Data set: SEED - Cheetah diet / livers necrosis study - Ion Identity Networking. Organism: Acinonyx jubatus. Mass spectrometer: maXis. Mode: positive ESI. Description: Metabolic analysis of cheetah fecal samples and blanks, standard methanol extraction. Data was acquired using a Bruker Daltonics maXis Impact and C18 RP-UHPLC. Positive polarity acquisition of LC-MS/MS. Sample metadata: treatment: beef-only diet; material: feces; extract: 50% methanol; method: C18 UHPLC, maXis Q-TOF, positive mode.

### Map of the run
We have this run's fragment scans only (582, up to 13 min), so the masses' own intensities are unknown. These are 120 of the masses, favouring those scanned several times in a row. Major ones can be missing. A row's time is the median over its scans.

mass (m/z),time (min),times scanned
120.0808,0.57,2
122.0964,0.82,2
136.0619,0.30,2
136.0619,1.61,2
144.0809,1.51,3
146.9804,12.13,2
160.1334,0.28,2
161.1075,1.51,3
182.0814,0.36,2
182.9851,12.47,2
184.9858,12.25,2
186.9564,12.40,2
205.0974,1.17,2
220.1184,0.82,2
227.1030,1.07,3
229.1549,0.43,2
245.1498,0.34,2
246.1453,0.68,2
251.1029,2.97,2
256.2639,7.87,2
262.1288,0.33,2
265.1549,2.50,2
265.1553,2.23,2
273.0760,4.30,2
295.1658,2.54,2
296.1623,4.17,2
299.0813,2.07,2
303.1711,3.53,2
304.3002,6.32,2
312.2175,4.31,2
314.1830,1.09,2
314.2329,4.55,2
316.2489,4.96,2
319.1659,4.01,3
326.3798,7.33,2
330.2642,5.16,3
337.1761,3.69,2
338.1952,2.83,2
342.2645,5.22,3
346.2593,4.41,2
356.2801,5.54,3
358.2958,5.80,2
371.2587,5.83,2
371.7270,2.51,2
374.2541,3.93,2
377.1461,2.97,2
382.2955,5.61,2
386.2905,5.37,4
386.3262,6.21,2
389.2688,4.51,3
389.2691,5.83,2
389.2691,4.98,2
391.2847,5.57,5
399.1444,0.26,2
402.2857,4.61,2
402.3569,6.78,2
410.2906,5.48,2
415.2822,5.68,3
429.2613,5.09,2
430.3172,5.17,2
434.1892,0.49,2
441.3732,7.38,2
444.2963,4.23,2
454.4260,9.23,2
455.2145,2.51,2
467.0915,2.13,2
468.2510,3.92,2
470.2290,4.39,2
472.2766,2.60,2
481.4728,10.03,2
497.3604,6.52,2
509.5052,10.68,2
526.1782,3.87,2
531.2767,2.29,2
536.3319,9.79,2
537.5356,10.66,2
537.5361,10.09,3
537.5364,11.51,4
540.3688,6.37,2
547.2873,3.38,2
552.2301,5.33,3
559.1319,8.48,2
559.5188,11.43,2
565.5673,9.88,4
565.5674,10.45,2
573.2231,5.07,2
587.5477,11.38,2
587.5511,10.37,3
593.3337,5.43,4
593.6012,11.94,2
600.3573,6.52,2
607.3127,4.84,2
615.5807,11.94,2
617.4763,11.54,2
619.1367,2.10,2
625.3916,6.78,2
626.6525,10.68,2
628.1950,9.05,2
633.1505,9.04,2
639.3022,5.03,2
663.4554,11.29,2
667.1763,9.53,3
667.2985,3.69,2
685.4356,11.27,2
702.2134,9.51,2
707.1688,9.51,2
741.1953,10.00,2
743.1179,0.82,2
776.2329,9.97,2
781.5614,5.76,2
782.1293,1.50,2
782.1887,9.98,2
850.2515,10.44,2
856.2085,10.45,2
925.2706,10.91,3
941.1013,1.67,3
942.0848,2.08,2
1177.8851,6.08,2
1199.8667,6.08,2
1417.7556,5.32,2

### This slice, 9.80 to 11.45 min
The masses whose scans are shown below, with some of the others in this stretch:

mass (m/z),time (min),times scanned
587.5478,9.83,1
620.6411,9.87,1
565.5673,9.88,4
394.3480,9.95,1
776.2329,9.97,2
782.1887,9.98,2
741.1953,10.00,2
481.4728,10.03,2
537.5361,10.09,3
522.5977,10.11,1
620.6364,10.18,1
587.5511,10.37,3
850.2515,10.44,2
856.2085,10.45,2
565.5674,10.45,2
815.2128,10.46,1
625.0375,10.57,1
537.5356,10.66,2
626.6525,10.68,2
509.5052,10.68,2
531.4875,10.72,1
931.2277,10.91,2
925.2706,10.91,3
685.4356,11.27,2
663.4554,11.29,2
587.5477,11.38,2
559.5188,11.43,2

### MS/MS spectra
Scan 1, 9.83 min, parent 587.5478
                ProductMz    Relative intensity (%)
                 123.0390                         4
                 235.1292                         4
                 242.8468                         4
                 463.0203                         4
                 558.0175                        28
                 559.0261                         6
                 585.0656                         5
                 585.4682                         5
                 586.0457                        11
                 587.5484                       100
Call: Composition C36H72N2NaO2+; not identified further. This ion alone may not settle the call.

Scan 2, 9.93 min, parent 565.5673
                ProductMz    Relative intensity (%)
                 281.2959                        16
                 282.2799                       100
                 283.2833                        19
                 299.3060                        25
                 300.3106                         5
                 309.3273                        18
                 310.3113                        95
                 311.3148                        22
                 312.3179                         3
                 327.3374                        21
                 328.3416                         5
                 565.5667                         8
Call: [M+H]+ of C36H72N2O2; probably N-[2-(hexadecanoylamino)ethyl]octadecanamide, CCCCCCCCCCCCCCCCCC(=O)NCCNC(=O)CCCCCCCCCCCCCCC or a near isomer. (p = 0.73). Class: Fatty Acyls.
Fragment ions:
  m/z 565.5667 C36H73N2O2+ precursor
  m/z 327.3374 C20H43N2O+
  m/z 310.3113 C20H40NO+
  m/z 309.3273 C20H41N2+
  m/z 299.3060 C18H39N2O+
  m/z 282.2799 C18H36NO+
  m/z 281.2959 C18H37N2+

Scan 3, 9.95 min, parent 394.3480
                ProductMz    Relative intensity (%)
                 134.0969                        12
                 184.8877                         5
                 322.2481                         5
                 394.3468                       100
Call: Tentatively DODPA, CC(C)(C)CC(C)(C)c1ccc(Nc2ccc(C(C)(C)CC(C)(C)C)cc2)cc1 (C28H43N, [M+H]+). A better scan would help confirm this. (p = 0.53).
Candidates for C28H43N [M+H]+, with the chance of each:
  DODPA, CC(C)(C)CC(C)(C)c1ccc(Nc2ccc(C(C)(C)CC(C)(C)C)cc2)cc1 53%
  CCCCCC(C)(C)c1ccc(Nc2ccc(C(C)(C)CCCCC)cc2)cc1 3%
  other 44%
Fragment ions:
  m/z 394.3468 C28H44N+ precursor
  m/z 134.0969 C9H12N+

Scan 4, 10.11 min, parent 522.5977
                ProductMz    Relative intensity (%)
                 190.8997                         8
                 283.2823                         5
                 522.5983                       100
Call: Best ion formula, uncertain: C36H76N+. A better scan would help confirm this.

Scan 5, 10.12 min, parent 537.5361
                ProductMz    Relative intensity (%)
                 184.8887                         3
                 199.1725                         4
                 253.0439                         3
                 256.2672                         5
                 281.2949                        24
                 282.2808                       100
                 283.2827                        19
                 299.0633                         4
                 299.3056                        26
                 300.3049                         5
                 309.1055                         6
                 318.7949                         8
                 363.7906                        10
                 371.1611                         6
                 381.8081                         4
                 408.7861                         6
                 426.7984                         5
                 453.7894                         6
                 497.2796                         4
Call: Composition C34H69N2O2+; not identified further.

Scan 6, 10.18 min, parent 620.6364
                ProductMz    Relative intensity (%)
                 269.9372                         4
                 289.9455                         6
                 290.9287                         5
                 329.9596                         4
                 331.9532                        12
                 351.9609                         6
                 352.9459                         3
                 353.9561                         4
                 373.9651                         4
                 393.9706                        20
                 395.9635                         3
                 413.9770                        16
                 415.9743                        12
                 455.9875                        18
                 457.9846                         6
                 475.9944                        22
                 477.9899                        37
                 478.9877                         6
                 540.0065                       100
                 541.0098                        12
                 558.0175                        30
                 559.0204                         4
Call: Likely inorganic or metal-containing ion. A better scan would help confirm this. (p = 0.78)

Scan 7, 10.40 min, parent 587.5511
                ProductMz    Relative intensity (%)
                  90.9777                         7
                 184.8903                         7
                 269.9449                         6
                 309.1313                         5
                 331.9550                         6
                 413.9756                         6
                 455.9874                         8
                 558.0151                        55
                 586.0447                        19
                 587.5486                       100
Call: Composition C36H72N2NaO2+; not identified further. This ion alone may not settle the call.

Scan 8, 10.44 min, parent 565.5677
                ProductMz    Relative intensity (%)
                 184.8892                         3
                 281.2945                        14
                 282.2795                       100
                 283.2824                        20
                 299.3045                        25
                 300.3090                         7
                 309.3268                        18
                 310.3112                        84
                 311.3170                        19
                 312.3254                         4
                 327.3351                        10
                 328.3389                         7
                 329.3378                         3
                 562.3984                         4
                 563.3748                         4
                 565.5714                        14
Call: [M+H]+ of C36H72N2O2; probably N-[2-(hexadecanoylamino)ethyl]octadecanamide, CCCCCCCCCCCCCCCCCC(=O)NCCNC(=O)CCCCCCCCCCCCCCC or a near isomer. (p = 0.73). Class: Fatty Acyls.
Fragment ions:
  m/z 565.5714 C36H73N2O2+ precursor
  m/z 310.3112 C20H40NO+
  m/z 309.3268 C20H41N2+
  m/z 282.2795 C18H36NO+
  m/z 281.2945 C18H37N2+

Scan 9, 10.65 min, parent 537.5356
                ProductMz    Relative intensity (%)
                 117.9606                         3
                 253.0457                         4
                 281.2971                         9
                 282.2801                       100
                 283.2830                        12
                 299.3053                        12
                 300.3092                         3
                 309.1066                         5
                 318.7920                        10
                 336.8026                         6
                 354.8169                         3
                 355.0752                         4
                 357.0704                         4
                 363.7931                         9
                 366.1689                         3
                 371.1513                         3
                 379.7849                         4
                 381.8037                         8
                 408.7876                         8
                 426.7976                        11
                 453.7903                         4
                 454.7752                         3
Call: Tentatively N-[2-(hexadecanoylamino)ethyl]hexadecanamide, CCCCCCCCCCCCCCCC(=O)NCCNC(=O)CCCCCCCCCCCCCCC or a related isomer (C34H68N2O2, [M+H]+). (p = 0.64).
Fragment ions:
  m/z 299.3053 C18H39N2O+
  m/z 282.2801 C18H36NO+

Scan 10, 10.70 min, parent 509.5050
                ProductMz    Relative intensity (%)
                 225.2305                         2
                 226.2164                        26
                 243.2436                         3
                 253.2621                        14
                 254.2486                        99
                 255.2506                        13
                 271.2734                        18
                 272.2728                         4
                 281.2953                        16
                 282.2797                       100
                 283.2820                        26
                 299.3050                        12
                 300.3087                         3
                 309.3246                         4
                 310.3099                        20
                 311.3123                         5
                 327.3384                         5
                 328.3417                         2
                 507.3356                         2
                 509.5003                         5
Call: Tentatively N-[2-(tetradecanoylamino)ethyl]hexadecanamide, CCCCCCCCCCCCCCCC(=O)NCCNC(=O)CCCCCCCCCCCCC or a related isomer (C32H64N2O2, [M+H]+). (p = 0.50).
Fragment ions:
  m/z 509.5003 C32H65N2O2+ precursor
  m/z 327.3384 C20H43N2O+
  m/z 310.3099 C20H40NO+
  m/z 299.3050 C18H39N2O+
  m/z 282.2797 C18H36NO+
  m/z 281.2953 C18H37N2+
  m/z 271.2734 C16H35N2O+
  m/z 254.2486 C16H32NO+
  m/z 226.2164 C14H28NO+

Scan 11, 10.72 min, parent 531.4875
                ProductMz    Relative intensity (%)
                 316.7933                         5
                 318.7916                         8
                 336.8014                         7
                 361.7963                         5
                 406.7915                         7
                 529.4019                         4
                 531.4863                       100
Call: Comes out with scan 10, and the two masses fit one molecule, C32H64N2O2, as [M+H]+ there and [M+Na]+ here. So this ion is probably C32H64N2NaO2+.

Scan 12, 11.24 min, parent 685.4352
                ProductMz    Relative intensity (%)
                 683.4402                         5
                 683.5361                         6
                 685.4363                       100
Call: Composition C42H63NaO4P+; not identified further. This ion alone may not settle the call.

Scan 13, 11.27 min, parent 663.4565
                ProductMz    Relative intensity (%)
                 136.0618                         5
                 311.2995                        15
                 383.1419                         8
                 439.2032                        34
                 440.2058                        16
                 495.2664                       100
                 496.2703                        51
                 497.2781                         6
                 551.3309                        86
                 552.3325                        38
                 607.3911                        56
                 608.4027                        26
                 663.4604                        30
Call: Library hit: Tris(2,4-di-tert-butylphenyl)phosphate; C42H63O4P; [M+H]+; CC(C)(C)c1ccc(OP(=O)(Oc2ccc(C(C)(C)C)cc2C(C)(C)C)Oc2ccc(C(C)(C)C)cc2C(C)(C)C)c(C(C)(C)C)c1.
Fragment ions:
  m/z 663.4604 C42H64O4P+ precursor
  m/z 607.3911 C38H56O4P+ loss of C4H8
  m/z 551.3309 C34H48O4P+
  m/z 495.2664 C30H40O4P+
  m/z 439.2032 C26H32O4P+
  m/z 383.1419 C22H24O4P+

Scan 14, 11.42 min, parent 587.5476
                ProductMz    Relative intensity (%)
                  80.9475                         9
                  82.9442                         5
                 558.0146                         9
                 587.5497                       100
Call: Likely inorganic or metal-containing ion. A better scan would help confirm this. (p = 0.78)

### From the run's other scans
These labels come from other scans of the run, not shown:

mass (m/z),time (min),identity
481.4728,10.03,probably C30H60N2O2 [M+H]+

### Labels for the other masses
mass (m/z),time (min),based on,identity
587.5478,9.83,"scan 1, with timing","probably [M+Na]+ of the molecule that gives 565.5673 (likely N-[2-(hexadecanoylamino)ethyl]octadecanamide or an isomer), usually a lab contaminant"
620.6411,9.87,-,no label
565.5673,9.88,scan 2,"likely N-[2-(hexadecanoylamino)ethyl]octadecanamide or an isomer, C36H72N2O2 [M+H]+, usually a lab contaminant"
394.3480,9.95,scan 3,"tentatively DODPA, C28H43N [M+H]+, usually a lab contaminant"
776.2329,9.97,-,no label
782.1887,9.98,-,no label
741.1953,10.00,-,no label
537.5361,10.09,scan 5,probably C34H69N2O2+
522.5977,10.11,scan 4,tentatively C36H76N+
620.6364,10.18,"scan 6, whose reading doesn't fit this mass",no label
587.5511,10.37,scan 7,probably C36H72N2NaO2+
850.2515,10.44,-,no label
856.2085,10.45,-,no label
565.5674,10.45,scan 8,"likely N-[2-(hexadecanoylamino)ethyl]octadecanamide or an isomer, C36H72N2O2 [M+H]+, usually a lab contaminant"
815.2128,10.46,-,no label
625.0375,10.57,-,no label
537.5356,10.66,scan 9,"tentatively N-[2-(hexadecanoylamino)ethyl]hexadecanamide or an isomer, C34H68N2O2 [M+H]+, usually a lab contaminant"
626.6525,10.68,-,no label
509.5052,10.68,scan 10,"tentatively N-[2-(tetradecanoylamino)ethyl]hexadecanamide or an isomer, C32H64N2O2 [M+H]+, usually a lab contaminant"
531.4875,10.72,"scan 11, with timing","probably [M+Na]+ of the molecule that gives 509.5052 (C32H64N2O2), usually a lab contaminant"
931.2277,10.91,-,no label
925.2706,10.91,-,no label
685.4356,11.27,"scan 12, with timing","probably [M+Na]+ of the molecule that gives 663.4554 (putatively Tris(2,4-di-tert-butylphenyl)phosphate), usually a lab contaminant"
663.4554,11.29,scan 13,"putatively Tris(2,4-di-tert-butylphenyl)phosphate, C42H63O4P [M+H]+, usually a lab contaminant"
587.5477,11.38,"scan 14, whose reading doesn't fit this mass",no label
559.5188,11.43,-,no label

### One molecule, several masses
- At 9.88 min, 2 masses probably come from one molecule, likely N-[2-(hexadecanoylamino)ethyl]octadecanamide or an isomer (C36H72N2O2), usually a lab contaminant: 565.5673 [M+H]+ and 587.5478 [M+Na]+.
- At 10.68 min, 2 masses probably come from one molecule, tentatively N-[2-(tetradecanoylamino)ethyl]hexadecanamide or an isomer (C32H64N2O2), usually a lab contaminant: 509.5052 [M+H]+ and 531.4875 [M+Na]+.
- At 11.29 min, 2 masses probably come from one molecule, putatively Tris(2,4-di-tert-butylphenyl)phosphate (C42H63O4P), usually a lab contaminant: 663.4554 [M+H]+ and 685.4356 [M+Na]+.